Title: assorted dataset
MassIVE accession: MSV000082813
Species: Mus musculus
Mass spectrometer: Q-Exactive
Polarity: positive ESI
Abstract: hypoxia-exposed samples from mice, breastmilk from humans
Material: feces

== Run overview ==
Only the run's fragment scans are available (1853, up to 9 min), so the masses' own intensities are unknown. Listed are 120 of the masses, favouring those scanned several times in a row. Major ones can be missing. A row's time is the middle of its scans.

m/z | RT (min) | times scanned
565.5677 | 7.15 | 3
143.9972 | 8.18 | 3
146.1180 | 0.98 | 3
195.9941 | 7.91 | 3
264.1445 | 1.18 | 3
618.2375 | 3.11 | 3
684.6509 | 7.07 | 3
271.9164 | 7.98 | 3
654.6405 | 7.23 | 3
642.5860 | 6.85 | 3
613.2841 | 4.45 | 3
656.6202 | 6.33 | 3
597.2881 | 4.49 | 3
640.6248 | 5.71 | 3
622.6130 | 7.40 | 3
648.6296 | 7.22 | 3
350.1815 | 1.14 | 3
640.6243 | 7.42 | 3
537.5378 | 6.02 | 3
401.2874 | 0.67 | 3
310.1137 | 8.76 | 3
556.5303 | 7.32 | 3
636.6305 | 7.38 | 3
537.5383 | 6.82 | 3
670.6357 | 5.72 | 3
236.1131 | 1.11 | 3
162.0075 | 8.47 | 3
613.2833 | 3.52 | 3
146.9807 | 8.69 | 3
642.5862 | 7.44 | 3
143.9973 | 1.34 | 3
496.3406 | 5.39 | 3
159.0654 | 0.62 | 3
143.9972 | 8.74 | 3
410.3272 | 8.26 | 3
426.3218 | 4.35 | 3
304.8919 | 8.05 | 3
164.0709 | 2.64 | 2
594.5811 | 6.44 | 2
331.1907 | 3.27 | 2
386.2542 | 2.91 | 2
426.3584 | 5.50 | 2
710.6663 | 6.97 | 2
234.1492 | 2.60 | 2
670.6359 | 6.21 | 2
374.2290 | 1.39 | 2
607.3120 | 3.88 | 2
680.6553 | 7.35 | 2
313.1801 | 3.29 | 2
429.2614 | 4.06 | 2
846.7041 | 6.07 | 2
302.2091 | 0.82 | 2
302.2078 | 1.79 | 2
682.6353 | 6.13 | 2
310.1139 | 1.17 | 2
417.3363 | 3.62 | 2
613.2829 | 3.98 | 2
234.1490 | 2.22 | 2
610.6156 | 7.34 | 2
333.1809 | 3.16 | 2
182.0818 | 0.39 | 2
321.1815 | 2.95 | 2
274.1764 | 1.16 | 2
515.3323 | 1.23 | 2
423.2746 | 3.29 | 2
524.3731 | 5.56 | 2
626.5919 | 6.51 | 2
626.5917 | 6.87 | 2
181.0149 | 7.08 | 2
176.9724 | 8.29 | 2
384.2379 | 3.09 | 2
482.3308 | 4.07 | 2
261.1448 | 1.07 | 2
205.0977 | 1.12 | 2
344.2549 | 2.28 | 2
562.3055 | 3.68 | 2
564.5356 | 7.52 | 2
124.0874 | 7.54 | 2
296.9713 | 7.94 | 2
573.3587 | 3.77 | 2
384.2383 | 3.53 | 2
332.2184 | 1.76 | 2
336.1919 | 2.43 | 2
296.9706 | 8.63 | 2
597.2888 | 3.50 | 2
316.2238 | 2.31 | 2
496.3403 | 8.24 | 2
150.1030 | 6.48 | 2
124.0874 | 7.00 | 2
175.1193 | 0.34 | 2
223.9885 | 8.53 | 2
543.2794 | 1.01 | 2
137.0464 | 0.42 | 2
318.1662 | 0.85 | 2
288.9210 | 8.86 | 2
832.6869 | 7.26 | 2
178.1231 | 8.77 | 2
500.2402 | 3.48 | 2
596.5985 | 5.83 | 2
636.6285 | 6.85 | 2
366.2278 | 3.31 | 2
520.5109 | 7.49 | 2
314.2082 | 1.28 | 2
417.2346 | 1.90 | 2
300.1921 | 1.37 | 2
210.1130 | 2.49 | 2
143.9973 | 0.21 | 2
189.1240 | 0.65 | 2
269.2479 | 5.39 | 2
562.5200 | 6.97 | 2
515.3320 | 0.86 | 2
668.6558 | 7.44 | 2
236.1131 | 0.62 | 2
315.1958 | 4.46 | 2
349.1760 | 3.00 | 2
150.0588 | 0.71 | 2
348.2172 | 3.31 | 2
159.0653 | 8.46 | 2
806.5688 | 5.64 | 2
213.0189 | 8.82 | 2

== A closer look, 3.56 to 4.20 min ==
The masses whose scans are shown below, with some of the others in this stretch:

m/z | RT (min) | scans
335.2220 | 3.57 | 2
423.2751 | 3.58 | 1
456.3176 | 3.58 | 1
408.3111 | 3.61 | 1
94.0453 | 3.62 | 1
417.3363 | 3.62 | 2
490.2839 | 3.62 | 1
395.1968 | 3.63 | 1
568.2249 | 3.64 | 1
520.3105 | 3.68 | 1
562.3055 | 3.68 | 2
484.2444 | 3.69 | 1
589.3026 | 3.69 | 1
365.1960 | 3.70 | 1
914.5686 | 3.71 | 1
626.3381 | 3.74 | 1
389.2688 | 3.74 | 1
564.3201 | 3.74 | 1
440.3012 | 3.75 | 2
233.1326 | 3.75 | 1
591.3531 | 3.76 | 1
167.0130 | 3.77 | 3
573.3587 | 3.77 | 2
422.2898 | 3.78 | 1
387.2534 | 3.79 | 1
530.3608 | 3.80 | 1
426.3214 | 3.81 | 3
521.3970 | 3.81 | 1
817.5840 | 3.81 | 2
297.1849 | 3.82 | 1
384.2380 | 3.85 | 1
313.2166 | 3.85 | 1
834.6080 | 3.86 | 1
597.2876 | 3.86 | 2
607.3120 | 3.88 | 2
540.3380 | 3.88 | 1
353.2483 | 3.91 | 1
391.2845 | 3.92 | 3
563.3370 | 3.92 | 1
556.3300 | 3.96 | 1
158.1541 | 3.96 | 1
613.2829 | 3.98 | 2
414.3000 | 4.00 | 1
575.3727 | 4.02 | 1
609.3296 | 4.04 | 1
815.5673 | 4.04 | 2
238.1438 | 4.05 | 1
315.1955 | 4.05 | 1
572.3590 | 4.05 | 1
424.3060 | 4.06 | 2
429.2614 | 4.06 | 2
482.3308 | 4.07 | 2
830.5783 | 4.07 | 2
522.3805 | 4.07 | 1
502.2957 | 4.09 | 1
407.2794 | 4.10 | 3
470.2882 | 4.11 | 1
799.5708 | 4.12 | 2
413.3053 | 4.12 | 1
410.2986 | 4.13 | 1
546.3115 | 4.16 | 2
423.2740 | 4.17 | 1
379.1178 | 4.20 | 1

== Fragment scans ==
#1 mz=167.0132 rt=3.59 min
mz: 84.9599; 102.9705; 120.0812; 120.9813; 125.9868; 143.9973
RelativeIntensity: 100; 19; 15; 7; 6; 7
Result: Likely calcium adduct ion: CaC5H7N2O2+. Estimated probability 0.86.

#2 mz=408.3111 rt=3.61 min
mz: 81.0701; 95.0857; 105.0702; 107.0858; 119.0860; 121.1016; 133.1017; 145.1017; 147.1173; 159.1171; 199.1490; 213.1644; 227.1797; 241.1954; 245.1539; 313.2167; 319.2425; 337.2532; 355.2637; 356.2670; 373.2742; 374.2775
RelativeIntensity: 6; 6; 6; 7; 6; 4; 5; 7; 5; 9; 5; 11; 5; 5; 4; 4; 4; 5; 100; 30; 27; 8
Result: Tentatively 7alpha-hydroxy-3-oxo-5beta-cholan-24-oate, CC(CCC(=O)O)C1CCC2C3C(O)CC4CC(=O)CCC4(C)C3CCC12C or a related isomer (C24H38O4, [M+NH4]+). Estimated probability 0.69. Likely class: Steroids and steroid derivatives.
Annotated peaks: m/z 373.2742 C24H37O3+ (H2O + NH3 lost); m/z 355.2637 C24H35O2+ (2 H2O + NH3 lost); m/z 337.2532 C24H33O+; m/z 313.2167 C21H29O2+; m/z 213.1644 C16H21+; m/z 199.1490 C15H19+; m/z 159.1171 C12H15+; m/z 147.1173 C11H15+; m/z 145.1017 C11H13+; m/z 133.1017 C10H13+; m/z 121.1016 C9H13+; m/z 119.0860 C9H11+; m/z 107.0858 C8H11+; m/z 105.0702 C8H9+; m/z 95.0857 C7H11+; m/z 81.0701 C6H9+

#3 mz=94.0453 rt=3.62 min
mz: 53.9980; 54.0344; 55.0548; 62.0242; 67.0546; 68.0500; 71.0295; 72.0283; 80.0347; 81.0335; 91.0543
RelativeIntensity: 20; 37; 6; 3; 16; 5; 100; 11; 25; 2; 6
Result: Unknown.

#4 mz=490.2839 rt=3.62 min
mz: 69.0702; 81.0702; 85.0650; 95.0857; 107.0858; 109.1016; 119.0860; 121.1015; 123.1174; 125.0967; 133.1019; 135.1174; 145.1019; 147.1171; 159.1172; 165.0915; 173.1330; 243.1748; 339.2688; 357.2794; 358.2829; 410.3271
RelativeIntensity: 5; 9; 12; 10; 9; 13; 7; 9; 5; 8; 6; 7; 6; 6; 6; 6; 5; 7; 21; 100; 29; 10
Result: Likely formula C24H40O7S ([M+NH4]+, ion C24H44NO7S+).

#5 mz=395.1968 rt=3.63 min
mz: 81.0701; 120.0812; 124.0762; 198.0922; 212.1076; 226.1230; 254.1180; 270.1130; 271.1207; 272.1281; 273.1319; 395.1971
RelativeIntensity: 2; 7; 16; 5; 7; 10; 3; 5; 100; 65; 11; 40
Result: Best ion formula, uncertain: C23H27N2O4+. Estimated probability 0.81.
Annotated peaks: m/z 395.1971 C23H27N2O4+ precursor; m/z 272.1281 C16H18NO3+ (C7H9NO lost); m/z 271.1207 C16H17NO3+•; m/z 270.1130 C16H16NO3+ (C7H11NO lost); m/z 226.1230 C15H16NO+ (C8H11NO3 lost); m/z 212.1076 C14H14NO+ (C9H13NO3 lost); m/z 198.0922 C13H12NO+ (C10H15NO3 lost); m/z 124.0762 C7H10NO+; m/z 120.0812 C8H10N+

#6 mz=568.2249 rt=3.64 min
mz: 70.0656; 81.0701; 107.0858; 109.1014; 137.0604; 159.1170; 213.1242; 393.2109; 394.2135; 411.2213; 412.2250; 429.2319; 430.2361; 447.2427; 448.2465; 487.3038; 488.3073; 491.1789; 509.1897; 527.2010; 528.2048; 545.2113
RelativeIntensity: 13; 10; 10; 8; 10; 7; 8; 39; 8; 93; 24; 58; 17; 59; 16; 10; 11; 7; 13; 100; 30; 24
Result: Low-mass fragments fit 159.1170 C12H15+, 137.0604 C8H9O2+, 109.1014 C8H13+, 107.0858 C8H11+, 81.0701 C6H9+, 70.0656 C4H8N+.

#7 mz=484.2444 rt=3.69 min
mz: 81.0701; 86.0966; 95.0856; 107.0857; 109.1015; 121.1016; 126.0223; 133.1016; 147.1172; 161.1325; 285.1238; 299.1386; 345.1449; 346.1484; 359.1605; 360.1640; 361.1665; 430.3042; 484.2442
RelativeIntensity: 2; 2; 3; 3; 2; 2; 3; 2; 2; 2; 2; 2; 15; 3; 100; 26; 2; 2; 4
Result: Likely formula C26H33N3O6 ([M+H]+, ion C26H34N3O6+). This scan alone may not settle the call. Estimated probability 0.72.
Annotated peaks: m/z 484.2442 C26H34N3O6+ precursor; m/z 359.1605 C19H23N2O5+ (C7H11NO lost); m/z 345.1449 C18H21N2O5+ (C8H13NO lost)

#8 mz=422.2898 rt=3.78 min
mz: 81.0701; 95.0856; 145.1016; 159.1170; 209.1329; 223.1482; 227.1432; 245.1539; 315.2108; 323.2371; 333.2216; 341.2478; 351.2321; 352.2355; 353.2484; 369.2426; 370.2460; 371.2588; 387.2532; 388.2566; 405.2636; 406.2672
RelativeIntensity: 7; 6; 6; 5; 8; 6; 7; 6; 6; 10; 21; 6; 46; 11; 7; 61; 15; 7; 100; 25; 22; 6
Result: Tentatively 3a-7,12-diketo-cholanic-acid, CC(CCC(=O)O)C1CCC2C3C(=O)CC4CC(O)CCC4(C)C3CC(=O)C12C or a related isomer (C24H36O5, [M+NH4]+). Estimated probability 0.66. Likely class: Steroids and steroid derivatives.
Chance of each structure for C24H36O5 [M+NH4]+: 3a-7,12-diketo-cholanic-acid, CC(CCC(=O)O)C1CCC2C3C(=O)CC4CC(O)CCC4(C)C3CC(=O)C12C: 34%; 3alpha-Hydroxy-1,7-dioxo-5beta-cholan-24-oic Acid, CC(CCC(=O)O)C1CCC2C3C(=O)CC4CC(O)CC(=O)C4(C)C3CCC12C: 5%; CC(CCC(=O)O)C1CCC2C3CC(=O)C4CC(=O)CCC4(C)C3CC(O)C12C: 3%; none of these: 58%
Annotated peaks: m/z 405.2636 C24H37O5+ (NH3 lost); m/z 387.2532 C24H35O4+ (H2O + NH3 lost); m/z 369.2426 C24H33O3+ (2 H2O + NH3 lost); m/z 351.2321 C24H31O2+; m/z 341.2478 C23H33O2+; m/z 333.2216 C24H29O+; m/z 323.2371 C23H31O+; m/z 245.1539 C16H21O2+ (C8H19NO3 lost); m/z 227.1432 C16H19O+; m/z 223.1482 C17H19+; m/z 209.1329 C16H17+; m/z 159.1170 C12H15+; m/z 145.1016 C11H13+; m/z 95.0856 C7H11+; m/z 81.0701 C6H9+

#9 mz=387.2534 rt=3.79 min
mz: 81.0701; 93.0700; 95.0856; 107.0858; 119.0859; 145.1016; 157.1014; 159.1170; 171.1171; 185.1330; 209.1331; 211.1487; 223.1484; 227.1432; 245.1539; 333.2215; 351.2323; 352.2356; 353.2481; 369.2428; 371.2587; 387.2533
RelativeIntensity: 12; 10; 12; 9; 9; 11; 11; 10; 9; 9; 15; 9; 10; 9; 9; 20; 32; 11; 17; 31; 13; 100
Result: Elutes with scan 8, and the two masses fit one molecule, C24H36O5, as [M+NH4]+ there and [M+H-H2O]+ here. That would make the ion C24H35O4+.
Annotated peaks: m/z 387.2533 C24H35O4+ precursor; m/z 369.2428 C24H33O3+ (H2O lost); m/z 351.2323 C24H31O2+ (2 H2O lost); m/z 333.2215 C24H29O+ (3 H2O lost); m/z 245.1539 C16H21O2+ (C8H14O2 lost); m/z 227.1432 C16H19O+ (C8H16O3 lost); m/z 223.1484 C17H19+ (C7H16O4 lost); m/z 211.1487 C16H19+ (C8H16O4 lost); m/z 209.1331 C16H17+ (C8H18O4 lost); m/z 185.1330 C14H17+; m/z 171.1171 C13H15+; m/z 159.1170 C12H15+; m/z 157.1014 C12H13+; m/z 145.1016 C11H13+; m/z 119.0859 C9H11+; m/z 107.0858 C8H11+; m/z 95.0856 C7H11+; m/z 93.0700 C7H9+

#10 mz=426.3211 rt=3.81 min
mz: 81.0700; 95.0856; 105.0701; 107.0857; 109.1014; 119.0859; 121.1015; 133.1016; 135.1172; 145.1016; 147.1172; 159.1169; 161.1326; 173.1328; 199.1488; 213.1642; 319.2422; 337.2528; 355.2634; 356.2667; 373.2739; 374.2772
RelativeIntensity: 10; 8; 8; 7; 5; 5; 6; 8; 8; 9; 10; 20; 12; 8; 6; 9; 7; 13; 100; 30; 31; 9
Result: Muricholic acid, CC(CCC(=O)O)C1CCC2C3C(O)C(O)C4CC(O)CCC4(C)C3CCC12C or a close isomer (C24H40O5, [M+NH4]+). Estimated probability 0.95. Likely class: Steroids and steroid derivatives.
Chance of each structure for C24H40O5 [M+NH4]+: Muricholic acid, CC(CCC(=O)O)C1CCC2C3C(O)C(O)C4CC(O)CCC4(C)C3CCC12C: 47%; CC(CCC(=O)O)C1CCC2C3C(O)CC4CC(O)CCC4(C)C3C(O)CC12C: 5%; none of these: 48%
Annotated peaks: m/z 373.2739 C24H37O3+ (2 H2O + NH3 lost); m/z 355.2634 C24H35O2+; m/z 337.2528 C24H33O+; m/z 213.1642 C16H21+; m/z 199.1488 C15H19+; m/z 173.1328 C13H17+; m/z 161.1326 C12H17+; m/z 159.1169 C12H15+; m/z 147.1172 C11H15+; m/z 145.1016 C11H13+; m/z 135.1172 C10H15+; m/z 133.1016 C10H13+; m/z 121.1015 C9H13+; m/z 119.0859 C9H11+; m/z 109.1014 C8H13+; m/z 107.0857 C8H11+; m/z 105.0701 C8H9+; m/z 95.0856 C7H11+; m/z 81.0700 C6H9+

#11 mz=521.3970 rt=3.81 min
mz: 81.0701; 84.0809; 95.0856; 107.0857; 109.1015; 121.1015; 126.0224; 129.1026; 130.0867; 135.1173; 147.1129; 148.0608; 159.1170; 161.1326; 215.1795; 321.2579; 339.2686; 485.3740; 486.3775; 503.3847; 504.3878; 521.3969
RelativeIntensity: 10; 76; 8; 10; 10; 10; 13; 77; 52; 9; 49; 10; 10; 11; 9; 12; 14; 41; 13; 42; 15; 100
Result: Likely formula C30H52N2O5 ([M+H]+, ion C30H53N2O5+). Estimated probability 0.97. Likely class: Steroids and steroid derivatives.
Annotated peaks: m/z 521.3969 C30H53N2O5+ precursor; m/z 503.3847 C30H51N2O4+ (H2O lost); m/z 485.3740 C30H49N2O3+ (2 H2O lost); m/z 215.1795 C16H23+; m/z 161.1326 C12H17+; m/z 159.1170 C12H15+; m/z 148.0608 C5H10NO4+; m/z 147.1129 C6H15N2O2+; m/z 135.1173 C10H15+; m/z 130.0867 C6H12NO2+; m/z 129.1026 C6H13N2O+; m/z 121.1015 C9H13+; m/z 109.1015 C8H13+; m/z 107.0857 C8H11+; m/z 95.0856 C7H11+; m/z 84.0809 C5H10N+; m/z 81.0701 C6H9+

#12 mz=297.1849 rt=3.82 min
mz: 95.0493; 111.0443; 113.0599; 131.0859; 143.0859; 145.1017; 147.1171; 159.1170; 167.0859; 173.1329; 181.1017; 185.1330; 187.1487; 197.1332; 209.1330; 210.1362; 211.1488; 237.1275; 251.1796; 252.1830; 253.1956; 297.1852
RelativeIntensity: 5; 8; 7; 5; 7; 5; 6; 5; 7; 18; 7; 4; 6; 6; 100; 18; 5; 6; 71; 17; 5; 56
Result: Ion formula C20H25O2+; adduct and structure open. Estimated probability 1.00.
Annotated peaks: m/z 297.1852 C20H25O2+ precursor; m/z 253.1956 C19H25+ (CO2 lost); m/z 251.1796 C19H23+ (CH2O2 lost); m/z 237.1275 C17H17O+ (C3H8O lost); m/z 211.1488 C16H19+ (C4H6O2 lost); m/z 209.1330 C16H17+ (C4H8O2 lost); m/z 197.1332 C15H17+ (C5H8O2 lost); m/z 187.1487 C14H19+ (C6H6O2 lost); m/z 185.1330 C14H17+ (C6H8O2 lost); m/z 181.1017 C14H13+ (C6H12O2 lost); m/z 173.1329 C13H17+ (C7H8O2 lost); m/z 167.0859 C13H11+ (C7H14O2 lost); m/z 159.1170 C12H15+ (C8H10O2 lost); m/z 147.1171 C11H15+ (C9H10O2 lost); m/z 145.1017 C11H13+ (C9H12O2 lost); m/z 143.0859 C11H11+ (C9H14O2 lost); m/z 131.0859 C10H11+ (C10H14O2 lost); m/z 113.0599 C6H9O2+ (C14H16 lost); m/z 111.0443 C6H7O2+ (C14H18 lost); m/z 95.0493 C6H7O+

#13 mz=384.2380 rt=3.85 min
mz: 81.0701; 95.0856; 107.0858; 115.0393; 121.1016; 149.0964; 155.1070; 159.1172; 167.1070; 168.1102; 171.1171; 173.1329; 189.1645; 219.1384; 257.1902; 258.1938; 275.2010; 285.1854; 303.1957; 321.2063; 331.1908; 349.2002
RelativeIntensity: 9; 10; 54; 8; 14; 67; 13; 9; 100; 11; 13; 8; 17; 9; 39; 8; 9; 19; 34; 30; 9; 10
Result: Likely formula C20H30O6 ([M+NH4]+, ion C20H34NO6+). Estimated probability 0.93.
Annotated peaks: m/z 331.1908 C20H27O4+ (2 H2O + NH3 lost); m/z 321.2063 C19H29O4+ (CH5NO2 lost); m/z 303.1957 C19H27O3+; m/z 285.1854 C19H25O2+; m/z 275.2010 C18H27O2+ (C2H7NO4 lost); m/z 257.1902 C18H25O+; m/z 219.1384 C14H19O2+ (C6H15NO4 lost); m/z 189.1645 C14H21+ (C6H13NO6 lost); m/z 173.1329 C13H17+; m/z 171.1171 C13H15+; m/z 167.1070 C10H15O2+; m/z 159.1172 C12H15+; m/z 155.1070 C9H15O2+; m/z 149.0964 C10H13O+; m/z 121.1016 C9H13+; m/z 115.0393 C5H7O3+; m/z 107.0858 C8H11+; m/z 95.0856 C7H11+; m/z 81.0701 C6H9+

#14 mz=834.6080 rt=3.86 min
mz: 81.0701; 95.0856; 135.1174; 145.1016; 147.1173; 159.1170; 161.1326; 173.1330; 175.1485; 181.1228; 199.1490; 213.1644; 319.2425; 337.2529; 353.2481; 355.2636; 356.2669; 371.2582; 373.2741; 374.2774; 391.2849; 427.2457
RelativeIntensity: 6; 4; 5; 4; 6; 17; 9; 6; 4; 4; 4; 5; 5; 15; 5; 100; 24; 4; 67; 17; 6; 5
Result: Elutes with scan 10, and together they fit one molecule, C24H40O5, as [M+NH4]+ there and [2M+NH4]+ here. [2M+NH4]+ of C24H40O5; best candidate, uncertain: Muricholic acid, CC(CCC(=O)O)C1CCC2C3C(O)C(O)C4CC(O)CCC4(C)C3CCC12C. Estimated probability 0.67. Likely class: Steroids and steroid derivatives. This ion alone may not settle the call.
Annotated peaks: m/z 391.2849 C24H39O4+; m/z 373.2741 C24H37O3+; m/z 355.2636 C24H35O2+; m/z 353.2481 C24H33O2+; m/z 337.2529 C24H33O+; m/z 319.2425 C24H31+; m/z 213.1644 C16H21+; m/z 199.1490 C15H19+; m/z 173.1330 C13H17+; m/z 161.1326 C12H17+; m/z 159.1170 C12H15+; m/z 147.1173 C11H15+; m/z 145.1016 C11H13+; m/z 135.1174 C10H15+; m/z 81.0701 C6H9+

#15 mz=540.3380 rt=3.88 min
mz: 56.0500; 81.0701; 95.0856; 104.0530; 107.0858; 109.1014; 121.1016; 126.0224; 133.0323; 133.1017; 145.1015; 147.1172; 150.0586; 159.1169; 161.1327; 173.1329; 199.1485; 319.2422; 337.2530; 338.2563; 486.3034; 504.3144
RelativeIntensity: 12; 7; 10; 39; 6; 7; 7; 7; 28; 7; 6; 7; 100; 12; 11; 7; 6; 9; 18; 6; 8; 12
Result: Likely formula C29H49NO6S ([M+H]+, ion C29H50NO6S+). Estimated probability 0.97. Likely class: Steroids and steroid derivatives.
Annotated peaks: m/z 504.3144 C29H46NO4S+ (2 H2O lost); m/z 486.3034 C29H44NO3S+ (3 H2O lost); m/z 199.1485 C15H19+; m/z 173.1329 C13H17+; m/z 161.1327 C12H17+; m/z 159.1169 C12H15+; m/z 150.0586 C5H12NO2S+; m/z 147.1172 C11H15+; m/z 145.1015 C11H13+; m/z 133.1017 C10H13+; m/z 133.0323 C5H9O2S+; m/z 126.0224 C2H8NO3S+; m/z 121.1016 C9H13+; m/z 109.1014 C8H13+; m/z 107.0858 C8H11+; m/z 104.0530 C4H10NS+; m/z 95.0856 C7H11+; m/z 81.0701 C6H9+; m/z 56.0500 C3H6N+

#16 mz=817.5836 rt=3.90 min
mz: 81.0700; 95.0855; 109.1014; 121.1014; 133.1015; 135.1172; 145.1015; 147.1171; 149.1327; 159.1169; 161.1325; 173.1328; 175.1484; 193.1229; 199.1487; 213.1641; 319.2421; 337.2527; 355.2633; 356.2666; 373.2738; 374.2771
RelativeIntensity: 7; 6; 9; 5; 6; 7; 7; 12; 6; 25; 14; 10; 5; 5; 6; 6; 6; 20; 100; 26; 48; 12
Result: Appears at about the same time as scan 10, and the two masses fit one molecule, C24H40O5, as [M+NH4]+ there and [2M+H]+ here. So this ion is probably C48H81O10+.
Annotated peaks: m/z 373.2738 C24H37O3+; m/z 355.2633 C24H35O2+; m/z 337.2527 C24H33O+; m/z 319.2421 C24H31+; m/z 213.1641 C16H21+; m/z 199.1487 C15H19+; m/z 193.1229 C12H17O2+; m/z 175.1484 C13H19+; m/z 173.1328 C13H17+; m/z 161.1325 C12H17+; m/z 159.1169 C12H15+; m/z 149.1327 C11H17+; m/z 147.1171 C11H15+; m/z 145.1015 C11H13+; m/z 135.1172 C10H15+; m/z 133.1015 C10H13+; m/z 121.1014 C9H13+; m/z 109.1014 C8H13+; m/z 95.0855 C7H11+; m/z 81.0700 C6H9+

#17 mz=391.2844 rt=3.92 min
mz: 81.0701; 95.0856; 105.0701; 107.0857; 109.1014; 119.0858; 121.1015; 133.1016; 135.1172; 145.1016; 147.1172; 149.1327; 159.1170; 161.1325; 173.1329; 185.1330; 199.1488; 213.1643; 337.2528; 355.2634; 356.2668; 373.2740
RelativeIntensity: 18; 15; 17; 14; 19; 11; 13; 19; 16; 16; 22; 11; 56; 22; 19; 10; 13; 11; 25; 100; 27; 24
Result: Likely formula C24H38O4 ([M+H]+, ion C24H39O4+). Estimated probability 0.81. Likely class: Steroids and steroid derivatives.
Chance of each structure for C24H38O4 [M+H]+: 3beta,6beta-Dihydroxychol-4-en-24-oic Acid, CC(CCC(=O)O)C1CCC2C3CC(O)C4=CC(O)CCC4(C)C3CCC12C: 6%; 3beta,7beta-Dihydroxychol-5-en-24-oic Acid, CC(CCC(=O)O)C1CCC2C3C(O)C=C4CC(O)CCC4(C)C3CCC12C: 6%; none of these: 88%
Annotated peaks: m/z 373.2740 C24H37O3+ (H2O lost); m/z 355.2634 C24H35O2+ (2 H2O lost); m/z 337.2528 C24H33O+ (3 H2O lost); m/z 213.1643 C16H21+ (C8H18O4 lost); m/z 199.1488 C15H19+ (C9H20O4 lost); m/z 185.1330 C14H17+; m/z 173.1329 C13H17+; m/z 161.1325 C12H17+; m/z 159.1170 C12H15+; m/z 149.1327 C11H17+; m/z 147.1172 C11H15+; m/z 145.1016 C11H13+; m/z 135.1172 C10H15+; m/z 133.1016 C10H13+; m/z 121.1015 C9H13+; m/z 119.0858 C9H11+; m/z 109.1014 C8H13+; m/z 107.0857 C8H11+; m/z 105.0701 C8H9+; m/z 95.0856 C7H11+; m/z 81.0701 C6H9+

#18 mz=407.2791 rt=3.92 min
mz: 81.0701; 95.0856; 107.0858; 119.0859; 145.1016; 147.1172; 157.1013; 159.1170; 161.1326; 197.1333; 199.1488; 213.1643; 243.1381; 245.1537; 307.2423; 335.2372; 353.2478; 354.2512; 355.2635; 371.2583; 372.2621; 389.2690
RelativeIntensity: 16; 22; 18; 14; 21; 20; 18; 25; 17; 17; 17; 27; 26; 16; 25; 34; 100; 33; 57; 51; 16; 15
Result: Formula C24H38O5, ion [M+H]+. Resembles 3-alpha-7-beta-12-keto (C12C(O)CC3CC(O)CCC3(C)C1CC(=O)C1(C)C(C(C)CCC(=O)O)CCC21) but not peak for peak; possibly an isomer.
Annotated peaks: m/z 389.2690 C24H37O4+ (H2O lost); m/z 371.2583 C24H35O3+ (2 H2O lost); m/z 353.2478 C24H33O2+ (3 H2O lost); m/z 335.2372 C24H31O+; m/z 307.2423 C23H31+; m/z 245.1537 C16H21O2+ (C8H18O3 lost); m/z 213.1643 C16H21+ (C8H18O5 lost); m/z 199.1488 C15H19+; m/z 197.1333 C15H17+; m/z 161.1326 C12H17+; m/z 159.1170 C12H15+; m/z 157.1013 C12H13+; m/z 147.1172 C11H15+; m/z 145.1016 C11H13+; m/z 119.0859 C9H11+; m/z 107.0858 C8H11+; m/z 95.0856 C7H11+; m/z 81.0701 C6H9+

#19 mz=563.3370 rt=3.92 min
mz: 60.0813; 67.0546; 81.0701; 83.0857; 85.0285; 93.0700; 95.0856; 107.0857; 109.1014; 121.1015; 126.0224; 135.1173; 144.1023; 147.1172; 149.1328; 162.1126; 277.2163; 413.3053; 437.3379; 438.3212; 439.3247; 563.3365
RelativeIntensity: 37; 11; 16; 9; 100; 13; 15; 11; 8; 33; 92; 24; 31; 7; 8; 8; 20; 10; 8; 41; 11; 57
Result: Likely formula C27H50N2O8S ([M+H]+, ion C27H51N2O8S+). Estimated probability 0.95.
Chance of each structure for C27H50N2O8S [M+H]+: C[N+](C)(C)CC(CC(=O)[O-])OC(=O)CCCCCCCC=CCCCCCCCC(=O)NCCS(=O)(=O)O (in silico): 19%; none of these: 81%
Annotated peaks: m/z 563.3365 C27H51N2O8S+ precursor; m/z 438.3212 C25H44NO5+ (C2H7NO3S lost); m/z 437.3379 C25H45N2O4+ (C2H6O4S lost); m/z 277.2163 C18H29O2+; m/z 162.1126 C7H16NO3+; m/z 149.1328 C11H17+; m/z 147.1172 C11H15+; m/z 144.1023 C7H14NO2+; m/z 135.1173 C10H15+; m/z 126.0224 C2H8NO3S+; m/z 121.1015 C9H13+; m/z 109.1014 C8H13+; m/z 107.0857 C8H11+; m/z 95.0856 C7H11+; m/z 93.0700 C7H9+; m/z 85.0285 C4H5O2+; m/z 83.0857 C6H11+; m/z 81.0701 C6H9+; m/z 67.0546 C5H7+; m/z 60.0813 C3H10N+

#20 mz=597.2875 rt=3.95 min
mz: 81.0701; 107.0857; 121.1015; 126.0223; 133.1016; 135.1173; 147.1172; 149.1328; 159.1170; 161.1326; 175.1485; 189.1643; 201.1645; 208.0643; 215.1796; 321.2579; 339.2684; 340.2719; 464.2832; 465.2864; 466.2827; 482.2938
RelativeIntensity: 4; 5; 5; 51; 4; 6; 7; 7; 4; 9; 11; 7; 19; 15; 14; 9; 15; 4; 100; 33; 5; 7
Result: Taurochenodeoxycholic acid 3-sulfate, CC(CCC(=O)NCCS(=O)(=O)O)C1CCC2C3C(O)CC4CC(OS(=O)(=O)O)CCC4(C)C3CCC12C or a close isomer (C26H45NO9S2, [M+NH4]+). Estimated probability 0.91. Likely class: Steroids and steroid derivatives.
Chance of each structure for C26H45NO9S2 [M+NH4]+: Taurochenodeoxycholic acid 3-sulfate, CC(CCC(=O)NCCS(=O)(=O)O)C1CCC2C3C(O)CC4CC(OS(=O)(=O)O)CCC4(C)C3CCC12C: 38%; Taurochenodeoxycholic acid 7-sulfate, CC(CCC(=O)NCCS(=O)(=O)O)C1CCC2C3C(OS(=O)(=O)O)CC4CC(O)CCC4(C)C3CCC12C: 12%; taurodeoxycholic acid 3-sulfate, CC(CCC(=O)NCCS(=O)(=O)O)C1CCC2C3CCC4CC(OS(=O)(=O)O)CCC4(C)C3CC(O)C12C: 9%; none of these: 41%
Annotated peaks: m/z 339.2684 C24H35O+; m/z 215.1796 C16H23+; m/z 208.0643 C7H14NO4S+; m/z 201.1645 C15H21+; m/z 189.1643 C14H21+; m/z 175.1485 C13H19+; m/z 161.1326 C12H17+; m/z 159.1170 C12H15+; m/z 149.1328 C11H17+; m/z 147.1172 C11H15+; m/z 135.1173 C10H15+; m/z 126.0223 C2H8NO3S+; m/z 121.1015 C9H13+; m/z 107.0857 C8H11+; m/z 81.0701 C6H9+

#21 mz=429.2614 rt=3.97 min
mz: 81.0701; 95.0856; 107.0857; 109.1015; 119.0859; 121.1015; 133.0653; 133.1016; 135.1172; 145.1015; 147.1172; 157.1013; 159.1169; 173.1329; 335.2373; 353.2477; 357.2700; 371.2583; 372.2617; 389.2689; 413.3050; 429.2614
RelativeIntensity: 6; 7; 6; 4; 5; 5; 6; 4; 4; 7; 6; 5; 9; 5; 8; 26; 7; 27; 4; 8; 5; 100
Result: Elutes with scan 18, and together they fit one molecule, C24H38O5, as [M+H]+ there and [M+Na]+ here. So this ion is probably C24H38NaO5+.
Chance of each structure for C24H38O5 [M+Na]+: 3alpha,6beta,7beta-Trihydroxy-5beta-chol-22-en-24-oic Acid, CC(C=CC(=O)O)C1CCC2C3C(O)C(O)C4CC(O)CCC4(C)C3CCC12C: 9%; 7-Ketodeoxycholic acid, CC(CCC(=O)O)C1CCC2C3C(=O)CC4CC(O)CCC4(C)C3CC(O)C12C: 9%; none of these: 82%
Annotated peaks: m/z 429.2614 C24H38NaO5+ precursor; m/z 371.2583 C24H35O3+; m/z 353.2477 C24H33O2+; m/z 335.2373 C24H31O+; m/z 173.1329 C13H17+; m/z 159.1169 C12H15+; m/z 157.1013 C12H13+; m/z 147.1172 C11H15+; m/z 145.1015 C11H13+; m/z 135.1172 C10H15+; m/z 133.1016 C10H13+; m/z 133.0653 C9H9O+; m/z 121.1015 C9H13+; m/z 119.0859 C9H11+; m/z 109.1015 C8H13+; m/z 107.0857 C8H11+; m/z 95.0856 C7H11+; m/z 81.0701 C6H9+

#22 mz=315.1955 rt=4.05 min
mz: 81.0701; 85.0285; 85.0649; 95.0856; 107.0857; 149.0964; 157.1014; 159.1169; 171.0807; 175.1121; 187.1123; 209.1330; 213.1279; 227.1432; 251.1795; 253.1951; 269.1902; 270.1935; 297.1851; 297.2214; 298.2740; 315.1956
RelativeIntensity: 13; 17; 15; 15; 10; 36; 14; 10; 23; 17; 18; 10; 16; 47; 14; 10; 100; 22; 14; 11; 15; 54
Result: Ion formula C20H27O3+; adduct and structure open. Estimated probability 1.00.
Annotated peaks: m/z 315.1956 C20H27O3+ precursor; m/z 297.1851 C20H25O2+ (H2O lost); m/z 269.1902 C19H25O+ (CH2O2 lost); m/z 253.1951 C19H25+ (CH2O3 lost); m/z 251.1795 C19H23+ (CH2O2 + H2O lost); m/z 227.1432 C16H19O+ (C4H8O2 lost); m/z 213.1279 C15H17O+ (C5H10O2 lost); m/z 209.1330 C16H17+ (C4H10O3 lost); m/z 187.1123 C13H15O+ (C7H12O2 lost); m/z 175.1121 C12H15O+ (C8H12O2 lost); m/z 171.0807 C12H11O+ (C8H16O2 lost); m/z 159.1169 C12H15+ (C8H12O3 lost); m/z 157.1014 C12H13+ (C8H14O3 lost); m/z 149.0964 C10H13O+ (C10H14O2 lost); m/z 107.0857 C8H11+; m/z 95.0856 C7H11+; m/z 85.0649 C5H9O+; m/z 85.0285 C4H5O2+; m/z 81.0701 C6H9+

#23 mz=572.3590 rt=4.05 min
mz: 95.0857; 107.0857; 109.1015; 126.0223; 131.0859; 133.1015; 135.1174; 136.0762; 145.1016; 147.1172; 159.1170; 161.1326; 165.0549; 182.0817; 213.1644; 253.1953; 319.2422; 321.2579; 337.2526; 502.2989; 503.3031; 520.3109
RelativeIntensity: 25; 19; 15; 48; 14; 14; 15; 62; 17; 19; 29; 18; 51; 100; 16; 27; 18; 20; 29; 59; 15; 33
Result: Likely formula C33H49NO7 ([M+H]+, ion C33H50NO7+). Estimated probability 0.93. Likely class: Steroids and steroid derivatives.
Annotated peaks: m/z 337.2526 C24H33O+; m/z 321.2579 C24H33+; m/z 319.2422 C24H31+; m/z 253.1953 C19H25+; m/z 213.1644 C16H21+; m/z 182.0817 C9H12NO3+; m/z 165.0549 C9H9O3+; m/z 161.1326 C12H17+; m/z 159.1170 C12H15+; m/z 147.1172 C11H15+; m/z 145.1016 C11H13+; m/z 136.0762 C8H10NO+; m/z 135.1174 C10H15+; m/z 133.1015 C10H13+; m/z 131.0859 C10H11+; m/z 109.1015 C8H13+; m/z 107.0857 C8H11+; m/z 95.0857 C7H11+

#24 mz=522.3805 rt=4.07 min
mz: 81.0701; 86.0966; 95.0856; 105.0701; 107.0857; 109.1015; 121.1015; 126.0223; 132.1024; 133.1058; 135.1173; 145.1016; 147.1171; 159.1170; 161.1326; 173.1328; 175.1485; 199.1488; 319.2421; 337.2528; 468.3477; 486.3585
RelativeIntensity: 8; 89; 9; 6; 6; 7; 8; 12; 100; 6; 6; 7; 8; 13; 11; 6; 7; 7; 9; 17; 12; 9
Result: Likely formula C30H51NO6 ([M+H]+, ion C30H52NO6+). Estimated probability 0.96. Likely class: Steroids and steroid derivatives.
Chance of each structure for C30H51NO6 [M+H]+: CC(C)CC(NC(=O)CCC(C)C1CCC2C3C(O)C(O)C4CC(O)CCC4(C)C3CCC12C)C(=O)O (in silico): 20%; Ile/Leu-gMCA, CCC(C)C(NC(=O)CCC(C)C1CCC2C3C(O)C(O)C4CC(O)CCC4(C)C3CCC12C)C(=O)O (in silico): 3%; none of these: 77%
Annotated peaks: m/z 486.3585 C30H48NO4+ (2 H2O lost); m/z 468.3477 C30H46NO3+ (3 H2O lost); m/z 199.1488 C15H19+; m/z 175.1485 C13H19+; m/z 173.1328 C13H17+; m/z 161.1326 C12H17+; m/z 159.1170 C12H15+; m/z 147.1171 C11H15+; m/z 145.1016 C11H13+; m/z 135.1173 C10H15+; m/z 132.1024 C6H14NO2+; m/z 121.1015 C9H13+; m/z 109.1015 C8H13+; m/z 107.0857 C8H11+; m/z 105.0701 C8H9+; m/z 95.0856 C7H11+; m/z 86.0966 C5H12N+; m/z 81.0701 C6H9+

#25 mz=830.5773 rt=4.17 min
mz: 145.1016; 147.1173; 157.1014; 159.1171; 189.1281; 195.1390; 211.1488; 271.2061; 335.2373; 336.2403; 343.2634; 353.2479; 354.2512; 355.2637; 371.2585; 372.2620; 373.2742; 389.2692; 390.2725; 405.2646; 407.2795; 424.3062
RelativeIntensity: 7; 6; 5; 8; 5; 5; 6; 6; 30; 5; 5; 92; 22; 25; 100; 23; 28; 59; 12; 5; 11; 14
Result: This mass peaks at the same time as that of scan 18, and the two masses fit one molecule, C24H38O5, as [M+H]+ there and [2M+NH4]+ here. The ion is then C48H80NO10+.
Annotated peaks: m/z 424.3062 C24H42NO5+; m/z 407.2795 C24H39O5+; m/z 405.2646 C24H37O5+; m/z 389.2692 C24H37O4+; m/z 373.2742 C24H37O3+; m/z 371.2585 C24H35O3+; m/z 355.2637 C24H35O2+; m/z 353.2479 C24H33O2+; m/z 343.2634 C23H35O2+; m/z 335.2373 C24H31O+; m/z 271.2061 C19H27O+; m/z 211.1488 C16H19+; m/z 195.1390 C12H19O2+; m/z 189.1281 C13H17O+; m/z 159.1171 C12H15+; m/z 157.1014 C12H13+; m/z 147.1173 C11H15+; m/z 145.1016 C11H13+

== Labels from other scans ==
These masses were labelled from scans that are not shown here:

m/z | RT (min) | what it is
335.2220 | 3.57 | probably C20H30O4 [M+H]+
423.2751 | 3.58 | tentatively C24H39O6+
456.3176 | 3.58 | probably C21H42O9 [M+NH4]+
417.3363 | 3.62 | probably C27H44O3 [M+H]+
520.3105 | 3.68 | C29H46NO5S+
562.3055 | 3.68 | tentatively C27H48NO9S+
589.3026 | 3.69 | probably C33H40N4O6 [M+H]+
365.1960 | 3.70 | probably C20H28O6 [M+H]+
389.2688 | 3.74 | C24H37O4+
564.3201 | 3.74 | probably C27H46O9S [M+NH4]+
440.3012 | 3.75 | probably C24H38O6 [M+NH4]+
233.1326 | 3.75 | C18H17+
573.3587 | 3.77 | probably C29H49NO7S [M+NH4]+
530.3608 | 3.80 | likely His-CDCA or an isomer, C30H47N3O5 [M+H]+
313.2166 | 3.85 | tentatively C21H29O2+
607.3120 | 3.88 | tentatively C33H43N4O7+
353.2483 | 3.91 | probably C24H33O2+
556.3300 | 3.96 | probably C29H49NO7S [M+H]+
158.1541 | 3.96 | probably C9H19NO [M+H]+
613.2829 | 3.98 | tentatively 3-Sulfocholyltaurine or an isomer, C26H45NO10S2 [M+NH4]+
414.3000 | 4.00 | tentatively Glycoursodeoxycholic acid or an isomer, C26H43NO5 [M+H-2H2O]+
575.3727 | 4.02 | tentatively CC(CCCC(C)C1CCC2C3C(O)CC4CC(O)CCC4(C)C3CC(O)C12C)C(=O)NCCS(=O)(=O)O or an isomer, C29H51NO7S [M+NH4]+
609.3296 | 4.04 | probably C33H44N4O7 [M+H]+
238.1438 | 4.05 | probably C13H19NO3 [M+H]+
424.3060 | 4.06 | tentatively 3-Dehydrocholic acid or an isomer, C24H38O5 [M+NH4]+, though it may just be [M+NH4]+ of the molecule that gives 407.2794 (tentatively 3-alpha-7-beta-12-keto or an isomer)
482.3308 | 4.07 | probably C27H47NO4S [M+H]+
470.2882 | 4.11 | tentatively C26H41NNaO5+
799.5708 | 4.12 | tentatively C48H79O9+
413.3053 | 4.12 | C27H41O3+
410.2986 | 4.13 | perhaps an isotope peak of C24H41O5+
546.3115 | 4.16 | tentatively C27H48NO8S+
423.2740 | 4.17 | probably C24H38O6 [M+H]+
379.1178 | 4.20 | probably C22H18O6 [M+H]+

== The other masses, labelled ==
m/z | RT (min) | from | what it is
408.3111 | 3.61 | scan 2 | tentatively 7alpha-hydroxy-3-oxo-5beta-cholan-24-oate or an isomer, C24H38O4 [M+NH4]+
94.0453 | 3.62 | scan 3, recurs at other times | unknown (perhaps background, or a peak's tail)
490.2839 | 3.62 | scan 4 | probably C24H40O7S [M+NH4]+
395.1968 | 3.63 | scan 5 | tentatively C23H27N2O4+
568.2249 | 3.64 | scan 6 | unknown
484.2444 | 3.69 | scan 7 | probably C26H33N3O6 [M+H]+
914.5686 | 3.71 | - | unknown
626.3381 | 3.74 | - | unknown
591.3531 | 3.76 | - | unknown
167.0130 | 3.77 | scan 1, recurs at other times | probably a calcium adduct ion (perhaps background, or a peak's tail)
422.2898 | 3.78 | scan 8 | tentatively 3a-7,12-diketo-cholanic-acid or an isomer, C24H36O5 [M+NH4]+
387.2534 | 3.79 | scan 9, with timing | probably [M+H-H2O]+ of the molecule that gives 422.2898 (tentatively 3a-7,12-diketo-cholanic-acid or an isomer)
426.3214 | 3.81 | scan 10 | Muricholic acid or an isomer, C24H40O5 [M+NH4]+
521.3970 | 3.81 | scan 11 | probably C30H52N2O5 [M+H]+
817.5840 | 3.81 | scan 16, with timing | probably [2M+H]+ of the molecule that gives 426.3214 (Muricholic acid or an isomer)
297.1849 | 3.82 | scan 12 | C20H25O2+
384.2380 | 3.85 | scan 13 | probably C20H30O6 [M+NH4]+
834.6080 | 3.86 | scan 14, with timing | probably [2M+NH4]+ of the molecule that gives 426.3214 (Muricholic acid or an isomer)
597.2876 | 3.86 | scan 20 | Taurochenodeoxycholic acid 3-sulfate or an isomer, C26H45NO9S2 [M+NH4]+
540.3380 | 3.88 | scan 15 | probably C29H49NO6S [M+H]+
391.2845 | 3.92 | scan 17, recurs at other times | probably C24H38O4 [M+H]+ (perhaps background, or a peak's tail)
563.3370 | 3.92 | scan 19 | probably C27H50N2O8S [M+H]+
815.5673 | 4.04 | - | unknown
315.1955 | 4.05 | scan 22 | C20H27O3+
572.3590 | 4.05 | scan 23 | probably C33H49NO7 [M+H]+
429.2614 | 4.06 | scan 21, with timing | probably [M+Na]+ of the molecule that gives 407.2794 (tentatively 3-alpha-7-beta-12-keto or an isomer)
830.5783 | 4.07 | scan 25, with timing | probably [2M+NH4]+ of the molecule that gives 407.2794 (tentatively 3-alpha-7-beta-12-keto or an isomer)
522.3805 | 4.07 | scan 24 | probably C30H51NO6 [M+H]+
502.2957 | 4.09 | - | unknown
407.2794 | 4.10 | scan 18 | tentatively 3-alpha-7-beta-12-keto or an isomer, C24H38O5 [M+H]+

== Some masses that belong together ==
- At 3.78 min, 2 masses probably come from one molecule, tentatively 3a-7,12-diketo-cholanic-acid or an isomer (C24H36O5): 422.2898 [M+NH4]+ and 387.2534 [M+H-H2O]+.
- At 3.81 min, 3 masses probably come from one molecule, Muricholic acid or an isomer (C24H40O5): 426.3214 [M+NH4]+, 817.5840 [2M+H]+ and 834.6080 [2M+NH4]+.
- At 4.10 min, 3 masses probably come from one molecule, tentatively 3-alpha-7-beta-12-keto or an isomer (C24H38O5): 407.2794 [M+H]+, 429.2614 [M+Na]+ and 830.5783 [2M+NH4]+.